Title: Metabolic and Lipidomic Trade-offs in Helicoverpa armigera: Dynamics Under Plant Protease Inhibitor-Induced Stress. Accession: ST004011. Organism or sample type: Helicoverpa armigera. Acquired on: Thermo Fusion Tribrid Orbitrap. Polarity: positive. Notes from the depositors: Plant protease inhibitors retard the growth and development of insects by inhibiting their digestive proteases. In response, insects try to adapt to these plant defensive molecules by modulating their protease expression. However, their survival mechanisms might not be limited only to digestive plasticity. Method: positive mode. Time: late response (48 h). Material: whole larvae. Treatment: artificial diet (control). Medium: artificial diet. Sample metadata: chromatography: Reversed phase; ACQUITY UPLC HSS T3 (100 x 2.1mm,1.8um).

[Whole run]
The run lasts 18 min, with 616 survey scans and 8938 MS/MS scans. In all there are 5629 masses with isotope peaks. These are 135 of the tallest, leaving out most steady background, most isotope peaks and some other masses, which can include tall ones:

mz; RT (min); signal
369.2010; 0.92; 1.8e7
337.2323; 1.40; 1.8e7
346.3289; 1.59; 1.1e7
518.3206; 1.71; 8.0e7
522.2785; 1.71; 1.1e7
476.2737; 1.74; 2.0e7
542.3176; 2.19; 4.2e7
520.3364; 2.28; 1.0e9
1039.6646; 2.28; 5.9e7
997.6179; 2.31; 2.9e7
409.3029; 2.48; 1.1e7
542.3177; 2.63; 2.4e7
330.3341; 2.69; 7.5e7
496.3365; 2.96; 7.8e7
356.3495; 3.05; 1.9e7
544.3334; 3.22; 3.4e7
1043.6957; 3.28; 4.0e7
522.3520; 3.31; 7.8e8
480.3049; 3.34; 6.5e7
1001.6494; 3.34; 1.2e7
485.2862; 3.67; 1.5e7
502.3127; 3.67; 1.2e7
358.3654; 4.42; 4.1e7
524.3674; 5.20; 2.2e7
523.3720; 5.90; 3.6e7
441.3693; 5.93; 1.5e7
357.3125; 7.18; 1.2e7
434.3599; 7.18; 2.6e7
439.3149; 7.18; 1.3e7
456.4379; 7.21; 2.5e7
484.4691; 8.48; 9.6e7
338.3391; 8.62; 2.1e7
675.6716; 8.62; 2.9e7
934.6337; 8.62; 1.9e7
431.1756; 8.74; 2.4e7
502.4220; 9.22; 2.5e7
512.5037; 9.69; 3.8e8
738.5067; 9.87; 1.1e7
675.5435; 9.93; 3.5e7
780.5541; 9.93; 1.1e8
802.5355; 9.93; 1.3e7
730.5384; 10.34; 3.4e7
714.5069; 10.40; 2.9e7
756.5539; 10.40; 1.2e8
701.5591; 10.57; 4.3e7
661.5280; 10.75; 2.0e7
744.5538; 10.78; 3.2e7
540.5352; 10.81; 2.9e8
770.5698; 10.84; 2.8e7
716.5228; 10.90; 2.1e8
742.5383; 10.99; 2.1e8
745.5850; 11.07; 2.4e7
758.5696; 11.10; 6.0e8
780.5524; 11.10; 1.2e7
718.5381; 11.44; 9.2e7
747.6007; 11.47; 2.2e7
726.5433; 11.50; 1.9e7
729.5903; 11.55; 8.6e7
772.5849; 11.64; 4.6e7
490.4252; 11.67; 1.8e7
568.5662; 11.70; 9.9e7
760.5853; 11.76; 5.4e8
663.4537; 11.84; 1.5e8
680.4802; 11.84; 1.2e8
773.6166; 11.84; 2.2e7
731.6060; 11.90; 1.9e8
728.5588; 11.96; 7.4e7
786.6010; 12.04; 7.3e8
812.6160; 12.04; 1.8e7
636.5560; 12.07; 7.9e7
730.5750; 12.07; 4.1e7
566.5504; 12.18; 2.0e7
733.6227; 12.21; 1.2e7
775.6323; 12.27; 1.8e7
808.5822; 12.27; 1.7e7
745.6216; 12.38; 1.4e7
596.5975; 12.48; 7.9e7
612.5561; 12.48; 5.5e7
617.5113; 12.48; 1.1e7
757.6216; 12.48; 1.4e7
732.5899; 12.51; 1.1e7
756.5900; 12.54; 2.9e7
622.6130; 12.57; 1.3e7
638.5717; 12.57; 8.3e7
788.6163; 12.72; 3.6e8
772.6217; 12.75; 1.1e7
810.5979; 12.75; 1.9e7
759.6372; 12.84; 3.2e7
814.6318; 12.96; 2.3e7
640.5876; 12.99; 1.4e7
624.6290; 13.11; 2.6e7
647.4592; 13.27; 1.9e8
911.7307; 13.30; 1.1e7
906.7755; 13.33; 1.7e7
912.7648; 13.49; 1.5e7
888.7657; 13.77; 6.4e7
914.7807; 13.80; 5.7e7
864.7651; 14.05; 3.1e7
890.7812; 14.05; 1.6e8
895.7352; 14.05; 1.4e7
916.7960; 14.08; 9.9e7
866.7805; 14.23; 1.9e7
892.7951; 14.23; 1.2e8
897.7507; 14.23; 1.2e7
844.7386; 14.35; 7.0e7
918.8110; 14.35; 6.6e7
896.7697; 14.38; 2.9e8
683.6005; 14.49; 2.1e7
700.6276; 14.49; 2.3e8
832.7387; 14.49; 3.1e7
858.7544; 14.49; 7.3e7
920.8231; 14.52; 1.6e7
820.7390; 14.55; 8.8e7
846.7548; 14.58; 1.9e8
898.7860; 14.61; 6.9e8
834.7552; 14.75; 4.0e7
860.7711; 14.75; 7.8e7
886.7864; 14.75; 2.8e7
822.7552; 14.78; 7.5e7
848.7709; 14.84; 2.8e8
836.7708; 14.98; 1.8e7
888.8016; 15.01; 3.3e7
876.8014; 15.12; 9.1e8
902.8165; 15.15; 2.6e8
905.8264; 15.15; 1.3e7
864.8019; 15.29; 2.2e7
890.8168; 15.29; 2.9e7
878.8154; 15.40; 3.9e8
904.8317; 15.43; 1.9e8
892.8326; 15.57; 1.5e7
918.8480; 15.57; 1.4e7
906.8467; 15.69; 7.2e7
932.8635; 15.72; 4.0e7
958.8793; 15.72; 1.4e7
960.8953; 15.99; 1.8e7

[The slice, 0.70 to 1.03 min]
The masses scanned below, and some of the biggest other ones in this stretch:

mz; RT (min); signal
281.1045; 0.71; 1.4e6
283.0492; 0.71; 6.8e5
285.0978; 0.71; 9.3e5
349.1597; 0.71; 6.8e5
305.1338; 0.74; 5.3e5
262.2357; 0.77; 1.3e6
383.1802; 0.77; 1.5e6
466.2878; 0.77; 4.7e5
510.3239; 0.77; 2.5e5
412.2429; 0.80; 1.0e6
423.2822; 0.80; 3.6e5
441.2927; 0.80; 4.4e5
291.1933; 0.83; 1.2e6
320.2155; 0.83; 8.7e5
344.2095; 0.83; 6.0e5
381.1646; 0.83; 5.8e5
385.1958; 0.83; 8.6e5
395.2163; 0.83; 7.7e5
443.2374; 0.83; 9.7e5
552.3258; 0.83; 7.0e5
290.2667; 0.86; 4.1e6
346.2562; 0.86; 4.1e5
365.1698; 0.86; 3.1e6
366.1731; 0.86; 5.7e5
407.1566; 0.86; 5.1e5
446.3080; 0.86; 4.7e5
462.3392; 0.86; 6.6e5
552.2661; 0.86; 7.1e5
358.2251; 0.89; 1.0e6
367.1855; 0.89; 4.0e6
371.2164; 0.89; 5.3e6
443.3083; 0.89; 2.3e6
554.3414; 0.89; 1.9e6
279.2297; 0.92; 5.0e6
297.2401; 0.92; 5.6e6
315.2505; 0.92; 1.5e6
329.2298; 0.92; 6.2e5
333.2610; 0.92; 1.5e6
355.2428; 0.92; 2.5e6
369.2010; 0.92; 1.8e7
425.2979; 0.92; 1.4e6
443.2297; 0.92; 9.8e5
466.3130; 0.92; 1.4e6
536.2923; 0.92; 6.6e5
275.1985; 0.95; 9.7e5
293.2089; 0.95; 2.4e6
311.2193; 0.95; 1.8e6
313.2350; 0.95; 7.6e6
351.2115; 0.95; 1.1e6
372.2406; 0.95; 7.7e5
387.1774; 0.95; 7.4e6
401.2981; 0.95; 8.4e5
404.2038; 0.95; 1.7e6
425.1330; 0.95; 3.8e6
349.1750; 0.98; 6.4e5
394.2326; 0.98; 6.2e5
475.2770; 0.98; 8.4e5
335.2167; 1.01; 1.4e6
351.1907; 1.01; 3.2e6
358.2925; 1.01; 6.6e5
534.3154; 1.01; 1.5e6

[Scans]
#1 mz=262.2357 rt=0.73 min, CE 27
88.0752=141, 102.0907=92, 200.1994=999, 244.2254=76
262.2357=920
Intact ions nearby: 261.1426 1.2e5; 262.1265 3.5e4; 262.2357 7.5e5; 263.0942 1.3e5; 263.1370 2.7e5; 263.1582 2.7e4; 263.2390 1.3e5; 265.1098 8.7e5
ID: [M+H]+ of C14H31NO3; best candidate, uncertain: 2-[2-(2-hydroxyethoxy)ethyl-octylamino]ethanol, CCCCCCCCN(CCO)CCOCCO. (p = 0.70). Likely class: Organonitrogen compounds.
Ranked candidates for C14H31NO3 [M+H]+:
  2-[2-(2-hydroxyethoxy)ethyl-octylamino]ethanol, CCCCCCCCN(CCO)CCOCCO, p=70%
  not listed, p=30%
Assigned peaks:
  262.2357 C14H32NO3+ precursor
  244.2254 C14H30NO2+ (H2O lost)
  200.1994 C12H26NO+ (C2H6O2 lost)
  102.0907 C5H12NO+ (C9H20O2 lost)
  88.0752 C4H10NO+ (C10H22O2 lost)

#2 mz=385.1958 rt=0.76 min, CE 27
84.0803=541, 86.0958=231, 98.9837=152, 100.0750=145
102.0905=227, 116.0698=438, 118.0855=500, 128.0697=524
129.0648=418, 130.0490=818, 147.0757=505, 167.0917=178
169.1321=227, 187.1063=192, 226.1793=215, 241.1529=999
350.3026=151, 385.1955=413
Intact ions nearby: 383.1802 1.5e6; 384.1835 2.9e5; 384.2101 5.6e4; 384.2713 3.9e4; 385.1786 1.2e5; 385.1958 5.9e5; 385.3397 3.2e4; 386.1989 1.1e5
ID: Ranked ion formulas (unconfirmed): C18H29N2O7+, score 0.30. By mass alone: 130.0490 C5H8NO3+, 118.0855 C5H12NO2+, 116.0698 C5H10NO2+, 86.0958 C5H12N+, 84.0803 C5H10N+. Often a marker: 86.0958 (leucine or isoleucine immonium), 84.0803 (lysine or pipecolate immonium); isomers are possible.

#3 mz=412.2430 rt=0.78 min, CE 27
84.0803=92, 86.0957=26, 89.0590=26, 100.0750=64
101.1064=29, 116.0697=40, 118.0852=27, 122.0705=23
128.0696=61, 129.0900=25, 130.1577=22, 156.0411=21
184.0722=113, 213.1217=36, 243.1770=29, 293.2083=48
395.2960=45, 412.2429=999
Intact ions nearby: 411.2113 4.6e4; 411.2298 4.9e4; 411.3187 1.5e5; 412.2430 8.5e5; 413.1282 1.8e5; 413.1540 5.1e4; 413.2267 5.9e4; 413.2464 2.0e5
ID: Composition C18H39NO7P+; not identified further. (p = 0.94). Likely class: Glycerophospholipids. A better scan would help confirm this.
Assigned peaks:
  412.2429 C18H39NO7P+ precursor
  184.0722 C5H15NO4P+
  156.0411 C3H11NO4P+
  130.1577 C8H20N+
  129.0900 C7H13O2+
  128.0696 C6H10NO2+
  118.0852 C5H12NO2+
  116.0697 C5H10NO2+
  100.0750 C5H10NO+
  89.0590 C4H9O2+
  86.0957 C5H12N+
  84.0803 C5H10N+

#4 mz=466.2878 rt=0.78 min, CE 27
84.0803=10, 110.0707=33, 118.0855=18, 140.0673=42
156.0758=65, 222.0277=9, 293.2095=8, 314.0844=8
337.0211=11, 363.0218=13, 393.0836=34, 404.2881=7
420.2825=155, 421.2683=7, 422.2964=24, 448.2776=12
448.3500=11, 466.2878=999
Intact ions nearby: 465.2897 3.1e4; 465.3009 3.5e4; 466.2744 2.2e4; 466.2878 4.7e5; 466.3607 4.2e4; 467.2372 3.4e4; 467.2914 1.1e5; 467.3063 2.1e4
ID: Ranked ion formulas (unconfirmed): C24H40N3O6+, score 0.21. Neutral losses: CO2 to 422.2964, CH2O2 to 420.2825. By mass alone: 118.0855 C5H12NO2+, 84.0803 C5H10N+.

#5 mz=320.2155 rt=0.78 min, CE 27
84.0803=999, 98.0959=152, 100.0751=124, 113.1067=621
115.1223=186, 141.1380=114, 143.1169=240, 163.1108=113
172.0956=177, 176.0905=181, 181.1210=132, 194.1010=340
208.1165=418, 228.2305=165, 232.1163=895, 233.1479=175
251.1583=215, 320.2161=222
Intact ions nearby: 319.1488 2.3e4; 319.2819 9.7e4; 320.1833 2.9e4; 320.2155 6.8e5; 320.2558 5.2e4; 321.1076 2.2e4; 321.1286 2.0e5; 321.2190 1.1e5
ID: Best ion formula, uncertain: C14H30N3O5+. (p = 0.71).
Assigned peaks:
  320.2161 C14H30N3O5+ precursor
  251.1583 C10H23N2O5+ (C4H7N lost)
  233.1479 C10H21N2O4+ (C4H9NO lost)
  232.1163 C10H18NO5+ (C4H12N2 lost)
  208.1165 C8H18NO5+ (C6H12N2 lost)
  194.1010 C7H16NO5+ (C7H14N2 lost)
  181.1210 C11H17O2+
  176.0905 C7H14NO4+ (C7H16N2O lost)
  172.0956 C8H14NO3+ (C6H16N2O2 lost)
  163.1108 C11H15O+
  143.1169 C7H15N2O+ (C7H15NO4 lost)
  141.1380 C8H17N2+ (C6H13NO5 lost)
  115.1223 C6H15N2+
  113.1067 C6H13N2+
  100.0751 C5H10NO+
  98.0959 C6H12N+
  84.0803 C5H10N+

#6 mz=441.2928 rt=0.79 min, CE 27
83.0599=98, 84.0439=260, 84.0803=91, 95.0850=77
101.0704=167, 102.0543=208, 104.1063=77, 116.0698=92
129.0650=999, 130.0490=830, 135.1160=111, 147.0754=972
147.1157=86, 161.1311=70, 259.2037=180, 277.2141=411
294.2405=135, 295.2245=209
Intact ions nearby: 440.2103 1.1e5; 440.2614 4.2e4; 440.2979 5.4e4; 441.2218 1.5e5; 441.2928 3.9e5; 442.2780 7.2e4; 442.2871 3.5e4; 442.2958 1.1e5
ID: By mass alone: 147.1157 C11H15+, 135.1160 C10H15+, 130.0490 C5H8NO3+, 116.0698 C5H10NO2+, 104.1063 C5H14NO+, 102.0543 C4H8NO2+, 101.0704 C4H9N2O+, 95.0850 C7H11+, 84.0803 C5H10N+, 84.0439 C4H6NO+, 83.0599 C4H7N2+. Often a marker: 84.0439 (glutamate or glutamine fragment); isomers are possible.

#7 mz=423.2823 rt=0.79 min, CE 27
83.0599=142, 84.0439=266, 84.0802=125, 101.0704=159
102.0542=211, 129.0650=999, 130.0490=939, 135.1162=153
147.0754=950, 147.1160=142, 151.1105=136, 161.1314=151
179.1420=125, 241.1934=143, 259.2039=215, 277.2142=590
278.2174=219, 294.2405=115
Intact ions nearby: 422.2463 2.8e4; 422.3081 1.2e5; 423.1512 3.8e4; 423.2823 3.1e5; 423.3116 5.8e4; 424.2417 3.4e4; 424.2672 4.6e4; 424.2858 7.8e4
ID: C23H39N2O5+; most likely C23H38N2O5 as [M+H]+. No structure assigned. (p = 0.90). Likely class: Carboxylic acids and derivatives. A better scan would help confirm this.
Assigned peaks:
  294.2405 C18H32NO2+ (C5H7NO3 lost)
  277.2142 C18H29O2+ (C5H10N2O3 lost)
  259.2039 C18H27O+ (C5H12N2O4 lost)
  241.1934 C18H25+ (C5H14N2O5 lost)
  179.1420 C12H19O+
  161.1314 C12H17+
  151.1105 C10H15O+
  147.1160 C11H15+
  147.0754 C5H11N2O3+
  135.1162 C10H15+
  130.0490 C5H8NO3+
  129.0650 C5H9N2O2+
  102.0542 C4H8NO2+
  101.0704 C4H9N2O+
  84.0802 C5H10N+
  84.0439 C4H6NO+
  83.0599 C4H7N2+

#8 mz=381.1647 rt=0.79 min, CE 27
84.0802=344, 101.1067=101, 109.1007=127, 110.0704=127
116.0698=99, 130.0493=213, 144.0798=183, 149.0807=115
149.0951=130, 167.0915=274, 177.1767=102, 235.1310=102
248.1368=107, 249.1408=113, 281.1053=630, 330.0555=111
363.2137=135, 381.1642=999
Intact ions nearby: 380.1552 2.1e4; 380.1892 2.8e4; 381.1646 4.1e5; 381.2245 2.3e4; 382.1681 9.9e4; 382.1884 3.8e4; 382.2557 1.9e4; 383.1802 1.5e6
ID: Ranked ion formulas (unconfirmed): C18H25N2O7+, score 0.32. By mass alone: 144.0798 C10H10N+, 130.0493 C5H8NO3+, 116.0698 C5H10NO2+, 109.1007 C8H13+, 101.1067 C5H13N2+, 84.0802 C5H10N+. Often a marker: 84.0802 (lysine or pipecolate immonium); isomers are possible.

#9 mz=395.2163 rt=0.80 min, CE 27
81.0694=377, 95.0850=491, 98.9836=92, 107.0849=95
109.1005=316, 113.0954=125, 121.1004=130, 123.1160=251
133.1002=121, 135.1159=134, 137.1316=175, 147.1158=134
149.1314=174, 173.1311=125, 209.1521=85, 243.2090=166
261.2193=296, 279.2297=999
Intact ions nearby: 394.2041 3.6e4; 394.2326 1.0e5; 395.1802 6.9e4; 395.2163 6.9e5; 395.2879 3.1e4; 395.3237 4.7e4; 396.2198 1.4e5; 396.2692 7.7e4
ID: Ranked ion formulas (unconfirmed): C20H31N2O6+, score 0.16. By mass alone: 149.1314 C11H17+, 147.1158 C11H15+, 137.1316 C10H17+, 135.1159 C10H15+, 133.1002 C10H13+, 123.1160 C9H15+, 121.1004 C9H13+, 109.1005 C8H13+, 107.0849 C8H11+, 95.0850 C7H11+, 81.0694 C6H9+.

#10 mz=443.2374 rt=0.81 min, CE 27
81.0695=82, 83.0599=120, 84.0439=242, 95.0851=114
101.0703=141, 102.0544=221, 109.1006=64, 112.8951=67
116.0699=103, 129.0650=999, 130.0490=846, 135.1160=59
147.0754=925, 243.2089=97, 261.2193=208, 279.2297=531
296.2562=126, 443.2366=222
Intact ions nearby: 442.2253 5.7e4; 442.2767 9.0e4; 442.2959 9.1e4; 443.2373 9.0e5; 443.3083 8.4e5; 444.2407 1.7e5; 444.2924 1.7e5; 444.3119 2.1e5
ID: Ranked ion formulas (unconfirmed): C21H35N2O8+, score 0.21. By mass alone: 135.1160 C10H15+, 130.0490 C5H8NO3+, 116.0699 C5H10NO2+, 109.1006 C8H13+, 102.0544 C4H8NO2+, 101.0703 C4H9N2O+, 95.0851 C7H11+, 84.0439 C4H6NO+, 83.0599 C4H7N2+, 81.0695 C6H9+. Often a marker: 84.0439 (glutamate or glutamine fragment); isomers are possible. The spectrum may be mixed.

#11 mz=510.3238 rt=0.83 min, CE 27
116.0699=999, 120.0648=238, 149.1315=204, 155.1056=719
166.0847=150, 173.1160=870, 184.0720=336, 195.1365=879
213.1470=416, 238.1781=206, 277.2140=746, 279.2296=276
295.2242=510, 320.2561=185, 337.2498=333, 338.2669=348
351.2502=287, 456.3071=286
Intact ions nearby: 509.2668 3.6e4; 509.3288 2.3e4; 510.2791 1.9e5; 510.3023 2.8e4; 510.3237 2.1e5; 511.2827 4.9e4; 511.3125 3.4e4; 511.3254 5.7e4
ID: Ranked ion formulas (unconfirmed): C31H44NO5+, score 0.13. By mass alone: 149.1315 C11H17+, 120.0648 C4H10NO3+, 116.0699 C5H10NO2+. The spectrum may be mixed.

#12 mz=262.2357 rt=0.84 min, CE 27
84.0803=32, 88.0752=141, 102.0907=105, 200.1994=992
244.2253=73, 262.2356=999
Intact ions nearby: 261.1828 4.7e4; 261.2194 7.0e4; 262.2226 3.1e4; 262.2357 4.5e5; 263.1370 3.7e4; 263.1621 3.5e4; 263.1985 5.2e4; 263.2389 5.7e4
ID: [M+H]+ of C14H31NO3; best candidate, uncertain: 2-[2-(2-hydroxyethoxy)ethyl-octylamino]ethanol, CCCCCCCCN(CCO)CCOCCO. (p = 0.70). Likely class: Organonitrogen compounds.
Ranked candidates for C14H31NO3 [M+H]+:
  2-[2-(2-hydroxyethoxy)ethyl-octylamino]ethanol, CCCCCCCCN(CCO)CCOCCO, p=70%
  not listed, p=30%
Assigned peaks:
  262.2356 C14H32NO3+ precursor
  244.2253 C14H30NO2+ (H2O lost)
  200.1994 C12H26NO+ (C2H6O2 lost)
  102.0907 C5H12NO+ (C9H20O2 lost)
  88.0752 C4H10NO+ (C10H22O2 lost)

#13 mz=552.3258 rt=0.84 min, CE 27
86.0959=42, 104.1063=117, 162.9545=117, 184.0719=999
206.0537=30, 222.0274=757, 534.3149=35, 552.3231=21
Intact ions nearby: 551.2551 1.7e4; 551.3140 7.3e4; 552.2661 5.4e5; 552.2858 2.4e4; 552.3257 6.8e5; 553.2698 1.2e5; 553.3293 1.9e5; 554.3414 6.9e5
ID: A weak lead: LPC 18:2;O2, C26H50NO9P, [M+H]+. A better scan would help confirm this. (p = 0.70).
Assigned peaks:
  552.3231 C26H51NO9P+ precursor
  184.0719 C5H15NO4P+
  104.1063 C5H14NO+
  86.0959 C5H12N+

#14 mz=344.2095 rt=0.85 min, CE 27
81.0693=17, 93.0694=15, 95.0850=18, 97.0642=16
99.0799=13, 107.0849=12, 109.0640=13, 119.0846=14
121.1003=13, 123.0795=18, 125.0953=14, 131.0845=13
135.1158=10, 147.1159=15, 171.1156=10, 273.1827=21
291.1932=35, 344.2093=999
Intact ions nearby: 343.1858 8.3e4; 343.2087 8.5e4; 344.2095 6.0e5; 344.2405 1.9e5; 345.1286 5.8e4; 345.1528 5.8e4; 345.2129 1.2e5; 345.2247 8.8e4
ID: By mass alone: 171.1156 C13H15+, 147.1159 C11H15+, 135.1158 C10H15+, 131.0845 C10H11+, 121.1003 C9H13+, 119.0846 C9H11+, 107.0849 C8H11+, 95.0850 C7H11+, 93.0694 C7H9+, 81.0693 C6H9+.

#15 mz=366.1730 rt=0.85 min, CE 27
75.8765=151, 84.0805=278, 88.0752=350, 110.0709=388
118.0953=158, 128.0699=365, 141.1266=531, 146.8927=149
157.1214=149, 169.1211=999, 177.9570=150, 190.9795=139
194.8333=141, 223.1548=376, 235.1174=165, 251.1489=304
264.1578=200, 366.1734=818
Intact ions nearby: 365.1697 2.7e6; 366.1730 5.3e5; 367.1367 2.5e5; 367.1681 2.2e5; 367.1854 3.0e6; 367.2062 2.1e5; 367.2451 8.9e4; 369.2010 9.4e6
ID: Ranked ion formulas (unconfirmed): C19H28NO4S+, score 0.51. The first would be C19H27NO4S as [M+H]+. Assuming C19H28NO4S+: fragment formulas: 264.1578 C15H22NO3+, 169.1211 C10H17O2+, 157.1214 C9H17O2+, 141.1266 C9H17O+, 128.0699 C6H10NO2+, 88.0752 C4H10NO+, 84.0805 C5H10N+.

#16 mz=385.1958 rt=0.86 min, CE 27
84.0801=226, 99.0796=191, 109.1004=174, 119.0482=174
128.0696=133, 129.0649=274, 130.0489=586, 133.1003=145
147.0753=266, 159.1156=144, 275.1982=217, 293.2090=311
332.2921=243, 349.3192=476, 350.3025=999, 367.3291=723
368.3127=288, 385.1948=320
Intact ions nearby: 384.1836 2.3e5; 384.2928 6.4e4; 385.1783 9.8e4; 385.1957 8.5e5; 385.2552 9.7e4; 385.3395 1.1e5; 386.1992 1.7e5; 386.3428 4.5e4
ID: By mass alone: 159.1156 C12H15+, 133.1003 C10H13+, 130.0489 C5H8NO3+, 109.1004 C8H13+, 84.0801 C5H10N+. Often a marker: 84.0801 (lysine or pipecolate immonium); isomers are possible.

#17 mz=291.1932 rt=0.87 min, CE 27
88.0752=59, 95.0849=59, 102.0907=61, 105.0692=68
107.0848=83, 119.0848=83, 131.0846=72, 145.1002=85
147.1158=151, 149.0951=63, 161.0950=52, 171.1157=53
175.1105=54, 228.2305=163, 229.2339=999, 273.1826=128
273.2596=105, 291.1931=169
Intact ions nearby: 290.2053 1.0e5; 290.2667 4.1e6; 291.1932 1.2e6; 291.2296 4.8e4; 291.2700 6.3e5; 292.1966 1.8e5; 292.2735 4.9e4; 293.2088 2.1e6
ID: Best ion formula, uncertain: C18H27O3+.

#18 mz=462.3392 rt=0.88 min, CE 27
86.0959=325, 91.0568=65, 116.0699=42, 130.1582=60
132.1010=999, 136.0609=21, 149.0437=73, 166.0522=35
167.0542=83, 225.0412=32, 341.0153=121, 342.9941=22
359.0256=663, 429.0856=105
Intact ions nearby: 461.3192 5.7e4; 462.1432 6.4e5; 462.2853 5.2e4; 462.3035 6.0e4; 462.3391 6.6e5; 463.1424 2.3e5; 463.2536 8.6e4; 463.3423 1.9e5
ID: Reads as siloxane background ion. (p = 0.95) The spectrum may be mixed.

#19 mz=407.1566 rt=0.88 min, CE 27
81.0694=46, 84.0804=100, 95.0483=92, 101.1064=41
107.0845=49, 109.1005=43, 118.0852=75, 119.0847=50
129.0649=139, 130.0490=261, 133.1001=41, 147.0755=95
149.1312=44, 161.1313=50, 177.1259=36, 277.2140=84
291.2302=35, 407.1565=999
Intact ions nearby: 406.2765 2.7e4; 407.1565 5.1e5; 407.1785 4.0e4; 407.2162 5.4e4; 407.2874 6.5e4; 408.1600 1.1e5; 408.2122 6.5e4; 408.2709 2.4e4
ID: Ranked ion formulas (unconfirmed): C18H23N4O7+, score 0.12. By mass alone: 161.1313 C12H17+, 133.1001 C10H13+, 130.0490 C5H8NO3+, 119.0847 C9H11+, 118.0852 C5H12NO2+, 109.1005 C8H13+, 101.1064 C5H13N2+, 84.0804 C5H10N+, 81.0694 C6H9+. Often a marker: 84.0804 (lysine or pipecolate immonium); isomers are possible.

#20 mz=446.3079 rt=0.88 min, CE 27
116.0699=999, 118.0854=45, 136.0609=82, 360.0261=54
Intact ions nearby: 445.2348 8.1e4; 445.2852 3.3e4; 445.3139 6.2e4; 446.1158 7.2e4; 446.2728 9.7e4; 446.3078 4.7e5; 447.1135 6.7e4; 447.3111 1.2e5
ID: Ranked ion formulas (unconfirmed): C23H44NO7+, score 0.11. By mass alone: 116.0699 C5H10NO2+.

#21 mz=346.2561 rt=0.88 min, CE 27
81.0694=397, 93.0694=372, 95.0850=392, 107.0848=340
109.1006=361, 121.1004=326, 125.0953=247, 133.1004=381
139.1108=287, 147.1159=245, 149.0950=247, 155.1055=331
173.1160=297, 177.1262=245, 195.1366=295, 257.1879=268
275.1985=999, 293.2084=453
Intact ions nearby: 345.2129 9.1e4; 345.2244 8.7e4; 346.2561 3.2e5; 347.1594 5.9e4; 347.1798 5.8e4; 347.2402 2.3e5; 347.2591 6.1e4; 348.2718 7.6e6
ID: A weak lead: FA 18:2;O3, C18H32O5, [M+NH4]+. (p = 0.67).
Assigned peaks:
  293.2084 C18H29O3+ (2 H2O + NH3 lost)
  275.1985 C18H27O2+
  257.1879 C18H25O+
  177.1262 C12H17O+
  173.1160 C9H17O3+ (C9H19NO2 lost)
  155.1055 C9H15O2+ (C9H21NO3 lost)
  149.0950 C10H13O+
  147.1159 C11H15+
  139.1108 C9H15O+
  133.1004 C10H13+
  125.0953 C8H13O+
  121.1004 C9H13+
  109.1006 C8H13+
  107.0848 C8H11+
  95.0850 C7H11+
  93.0694 C7H9+
  81.0694 C6H9+

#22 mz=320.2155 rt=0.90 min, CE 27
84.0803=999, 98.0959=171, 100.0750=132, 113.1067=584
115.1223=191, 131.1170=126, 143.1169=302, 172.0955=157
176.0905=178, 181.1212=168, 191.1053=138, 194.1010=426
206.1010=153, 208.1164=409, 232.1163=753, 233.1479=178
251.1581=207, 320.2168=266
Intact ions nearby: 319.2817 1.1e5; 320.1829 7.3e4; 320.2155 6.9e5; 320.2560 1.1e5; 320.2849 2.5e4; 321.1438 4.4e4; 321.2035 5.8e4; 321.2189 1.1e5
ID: Best ion formula, uncertain: C14H30N3O5+. (p = 0.71).
Assigned peaks:
  320.2168 C14H30N3O5+ precursor
  251.1581 C10H23N2O5+ (C4H7N lost)
  233.1479 C10H21N2O4+ (C4H9NO lost)
  232.1163 C10H18NO5+ (C4H12N2 lost)
  208.1164 C8H18NO5+ (C6H12N2 lost)
  206.1010 C8H16NO5+ (C6H14N2 lost)
  194.1010 C7H16NO5+ (C7H14N2 lost)
  191.1053 C12H15O2+
  181.1212 C11H17O2+
  176.0905 C7H14NO4+ (C7H16N2O lost)
  172.0955 C8H14NO3+ (C6H16N2O2 lost)
  143.1169 C7H15N2O+ (C7H15NO4 lost)
  131.1170 C6H15N2O+ (C8H15NO4 lost)
  115.1223 C6H15N2+
  113.1067 C6H13N2+
  100.0750 C5H10NO+
  98.0959 C6H12N+
  84.0803 C5H10N+

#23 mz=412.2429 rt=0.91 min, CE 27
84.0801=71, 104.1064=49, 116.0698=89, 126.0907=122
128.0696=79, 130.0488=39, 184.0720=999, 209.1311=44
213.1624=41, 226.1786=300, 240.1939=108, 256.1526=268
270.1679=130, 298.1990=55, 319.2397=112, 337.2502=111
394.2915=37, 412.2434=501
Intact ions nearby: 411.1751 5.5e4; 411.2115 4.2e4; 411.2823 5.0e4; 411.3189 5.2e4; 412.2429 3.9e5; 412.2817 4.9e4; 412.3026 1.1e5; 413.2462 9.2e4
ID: Composition C18H39NO7P+; not identified further. (p = 0.96). Likely class: Glycerophospholipids. A better scan would help confirm this.
Assigned peaks:
  412.2434 C18H39NO7P+ precursor
  337.2502 C17H38O4P+ (CHNO3 lost)
  319.2397 C17H36O3P+ (CH3NO4 lost)
  298.1990 C16H28NO4+
  240.1939 C14H26NO2+
  226.1786 C13H24NO2+
  213.1624 C16H21+
  209.1311 C16H17+
  184.0720 C5H15NO4P+
  128.0696 C6H10NO2+
  126.0907 C7H12NO+
  116.0698 C5H10NO2+
  104.1064 C5H14NO+
  84.0801 C5H10N+

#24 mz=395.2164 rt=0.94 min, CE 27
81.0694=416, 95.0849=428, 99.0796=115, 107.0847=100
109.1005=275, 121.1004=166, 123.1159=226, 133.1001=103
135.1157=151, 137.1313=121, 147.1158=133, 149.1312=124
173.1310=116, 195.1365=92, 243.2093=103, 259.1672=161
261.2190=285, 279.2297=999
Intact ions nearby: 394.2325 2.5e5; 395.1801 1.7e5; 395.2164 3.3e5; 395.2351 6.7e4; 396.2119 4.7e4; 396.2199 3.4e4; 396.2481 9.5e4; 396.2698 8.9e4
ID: Ranked ion formulas (unconfirmed): C20H31N2O6+, score 0.17. By mass alone: 147.1158 C11H15+, 137.1313 C10H17+, 135.1157 C10H15+, 133.1001 C10H13+, 123.1159 C9H15+, 121.1004 C9H13+, 109.1005 C8H13+, 107.0847 C8H11+, 95.0849 C7H11+, 81.0694 C6H9+.

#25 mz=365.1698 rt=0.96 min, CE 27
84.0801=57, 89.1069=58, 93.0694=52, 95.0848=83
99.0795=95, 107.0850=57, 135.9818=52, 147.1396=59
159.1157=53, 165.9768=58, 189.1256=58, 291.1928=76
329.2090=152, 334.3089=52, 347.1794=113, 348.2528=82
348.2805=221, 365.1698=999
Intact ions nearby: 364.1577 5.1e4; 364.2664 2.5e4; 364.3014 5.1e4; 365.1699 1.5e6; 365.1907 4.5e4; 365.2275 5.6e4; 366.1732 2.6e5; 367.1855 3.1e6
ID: By mass alone: 159.1157 C12H15+, 107.0850 C8H11+, 95.0848 C7H11+, 93.0694 C7H9+, 89.1069 C4H13N2+, 84.0801 C5H10N+. Often a marker: 84.0801 (lysine or pipecolate immonium); isomers are possible.

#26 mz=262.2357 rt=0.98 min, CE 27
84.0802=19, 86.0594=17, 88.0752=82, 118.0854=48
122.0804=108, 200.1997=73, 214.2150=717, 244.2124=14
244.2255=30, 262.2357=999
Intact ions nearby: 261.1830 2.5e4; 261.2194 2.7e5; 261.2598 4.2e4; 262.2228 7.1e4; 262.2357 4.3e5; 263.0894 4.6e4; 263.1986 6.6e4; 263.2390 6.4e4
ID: C14H32NO3+; most likely C14H31NO3 as [M+H]+. No structure assigned. (p = 0.81).
Ranked candidates for C14H31NO3 [M+H]+:
  N,N-bis(2-hydroxyethyl)decan-1-amine oxide, CCCCCCCCCC[N+]([O-])(CCO)CCO, p=35%
  not listed, p=65%
Assigned peaks:
  262.2357 C14H32NO3+ precursor
  244.2255 C14H30NO2+ (H2O lost)
  214.2150 C13H28NO+ (CH4O2 lost)
  200.1997 C12H26NO+ (C2H6O2 lost)
  122.0804 C4H12NO3+ (C10H20 lost)
  118.0854 C5H12NO2+ (C9H20O lost)
  88.0752 C4H10NO+ (C10H22O2 lost)

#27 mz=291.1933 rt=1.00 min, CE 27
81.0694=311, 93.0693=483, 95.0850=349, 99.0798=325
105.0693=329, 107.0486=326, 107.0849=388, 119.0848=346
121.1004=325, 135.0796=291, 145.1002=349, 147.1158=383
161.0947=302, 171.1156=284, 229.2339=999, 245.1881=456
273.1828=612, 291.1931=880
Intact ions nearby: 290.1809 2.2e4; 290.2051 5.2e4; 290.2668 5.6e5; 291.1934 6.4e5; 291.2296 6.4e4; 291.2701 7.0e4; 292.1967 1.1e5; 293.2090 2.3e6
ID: Best ion formula, uncertain: C18H27O3+. (p = 0.80).
Assigned peaks:
  291.1931 C18H27O3+ precursor
  273.1828 C18H25O2+ (H2O lost)
  245.1881 C17H25O+ (CH2O2 lost)
  171.1156 C13H15+ (C5H12O3 lost)
  161.0947 C11H13O+ (C7H14O2 lost)
  147.1158 C11H15+ (C7H12O3 lost)
  145.1002 C11H13+ (C7H14O3 lost)
  135.0796 C9H11O+ (C9H16O2 lost)
  121.1004 C9H13+ (C9H14O3 lost)
  119.0848 C9H11+ (C9H16O3 lost)
  107.0849 C8H11+ (C10H16O3 lost)
  107.0486 C7H7O+ (C11H20O2 lost)
  105.0693 C8H9+ (C10H18O3 lost)
  99.0798 C6H11O+ (C12H16O2 lost)
  95.0850 C7H11+ (C11H16O3 lost)
  93.0693 C7H9+ (C11H18O3 lost)
  81.0694 C6H9+

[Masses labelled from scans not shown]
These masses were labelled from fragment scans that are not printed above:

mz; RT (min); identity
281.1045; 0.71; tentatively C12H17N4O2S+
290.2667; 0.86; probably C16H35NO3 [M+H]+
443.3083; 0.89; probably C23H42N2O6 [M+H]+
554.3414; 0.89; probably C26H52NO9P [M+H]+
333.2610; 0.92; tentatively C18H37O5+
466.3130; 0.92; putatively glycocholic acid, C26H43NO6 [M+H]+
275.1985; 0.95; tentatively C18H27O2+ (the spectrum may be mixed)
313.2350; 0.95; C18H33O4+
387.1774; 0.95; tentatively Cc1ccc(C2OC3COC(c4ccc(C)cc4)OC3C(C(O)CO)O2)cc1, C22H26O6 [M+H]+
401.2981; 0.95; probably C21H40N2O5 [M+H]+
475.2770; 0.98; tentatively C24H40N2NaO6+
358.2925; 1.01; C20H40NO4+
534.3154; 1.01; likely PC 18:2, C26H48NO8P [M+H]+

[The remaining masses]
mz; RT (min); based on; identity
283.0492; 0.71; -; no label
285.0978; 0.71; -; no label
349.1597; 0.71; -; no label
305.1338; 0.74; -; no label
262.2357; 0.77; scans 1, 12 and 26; tentatively 2-[2-(2-hydroxyethoxy)ethyl-octylamino]ethanol, C14H31NO3 [M+H]+, usually a lab contaminant
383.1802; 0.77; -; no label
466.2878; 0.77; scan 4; no label
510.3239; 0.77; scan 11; no label
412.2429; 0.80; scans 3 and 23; probably C18H39NO7P+
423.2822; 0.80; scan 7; probably C23H38N2O5 [M+H]+
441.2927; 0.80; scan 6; no label
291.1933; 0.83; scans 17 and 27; tentatively C18H27O3+
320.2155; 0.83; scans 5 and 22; tentatively C14H30N3O5+
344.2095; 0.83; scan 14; no label
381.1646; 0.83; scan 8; no label
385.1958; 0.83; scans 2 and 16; no label
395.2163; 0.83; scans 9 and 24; no label
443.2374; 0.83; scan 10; no label
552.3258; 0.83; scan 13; tentatively LPC 18:2;O2, C26H50NO9P [M+H]+
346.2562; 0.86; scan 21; tentatively FA 18:2;O3, C18H32O5 [M+NH4]+
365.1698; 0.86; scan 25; no label
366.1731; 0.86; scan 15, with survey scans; probably an isotope peak of 365.1698
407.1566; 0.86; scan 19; no label
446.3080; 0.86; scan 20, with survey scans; probably an isotope peak of 443.3083
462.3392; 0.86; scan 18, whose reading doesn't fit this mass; no label
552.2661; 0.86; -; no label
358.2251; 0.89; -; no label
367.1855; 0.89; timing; probably [M+K]+ of the molecule that gives 346.2562 (tentatively FA 18:2;O3)
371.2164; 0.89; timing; probably [M+K]+ of the molecule that gives 333.2610 (tentatively C18H36O5)
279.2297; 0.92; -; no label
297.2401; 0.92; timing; probably [M+H-2H2O]+ of the molecule that gives 333.2610 (tentatively C18H36O5)
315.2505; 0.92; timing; probably [M+H-H2O]+ of the molecule that gives 333.2610 (tentatively C18H36O5)
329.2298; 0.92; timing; probably [M+H]+ of the molecule that gives 346.2562 (tentatively FA 18:2;O3)
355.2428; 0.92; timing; probably [M+Na]+ of the molecule that gives 333.2610 (tentatively C18H36O5)
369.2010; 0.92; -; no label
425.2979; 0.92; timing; probably [M+H-H2O]+ of the molecule that gives 443.3083 (C23H42N2O6)
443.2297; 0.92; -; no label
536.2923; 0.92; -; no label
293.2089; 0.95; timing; probably [M+H-2H2O]+ of the molecule that gives 346.2562 (tentatively FA 18:2;O3)
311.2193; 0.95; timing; probably [M+H-H2O]+ of the molecule that gives 346.2562 (tentatively FA 18:2;O3)
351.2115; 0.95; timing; probably [M+Na]+ of the molecule that gives 346.2562 (tentatively FA 18:2;O3)
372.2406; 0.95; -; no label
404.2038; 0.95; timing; probably [M+NH4]+ of the molecule that gives 387.1774 (C22H26O6)
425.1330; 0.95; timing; probably [M+K]+ of the molecule that gives 387.1774 (C22H26O6)
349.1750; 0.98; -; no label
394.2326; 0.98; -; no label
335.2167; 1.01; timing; probably [M+Na]+ of the molecule that gives 313.2350 (C18H32O4)
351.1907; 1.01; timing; probably [M+K]+ of the molecule that gives 313.2350 (C18H32O4)

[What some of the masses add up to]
- At 0.86 min, 6 masses probably come from one molecule, tentatively FA 18:2;O3 (C18H32O5): 346.2562 [M+NH4]+, 329.2298 [M+H]+, 351.2115 [M+Na]+, 367.1855 [M+K]+, 311.2193 [M+H-H2O]+ and 293.2089 [M+H-2H2O]+.
- At 0.89 min, 2 masses probably come from one molecule, C23H42N2O6: 443.3083 [M+H]+ and 425.2979 [M+H-H2O]+.
- At 0.92 min, 5 masses probably come from one molecule, C18H36O5: 333.2610 [M+H]+, 355.2428 [M+Na]+, 371.2164 [M+K]+, 315.2505 [M+H-H2O]+ and 297.2401 [M+H-2H2O]+.
- At 0.95 min, 3 masses probably come from one molecule, tentatively Cc1ccc(C2OC3COC(c4ccc(C)cc4)OC3C(C(O)CO)O2)cc1 (C22H26O6): 387.1774 [M+H]+, 404.2038 [M+NH4]+ and 425.1330 [M+K]+.
- At 0.95 min, 3 masses probably come from one molecule, C18H32O4: 313.2350 [M+H]+, 335.2167 [M+Na]+ and 351.1907 [M+K]+.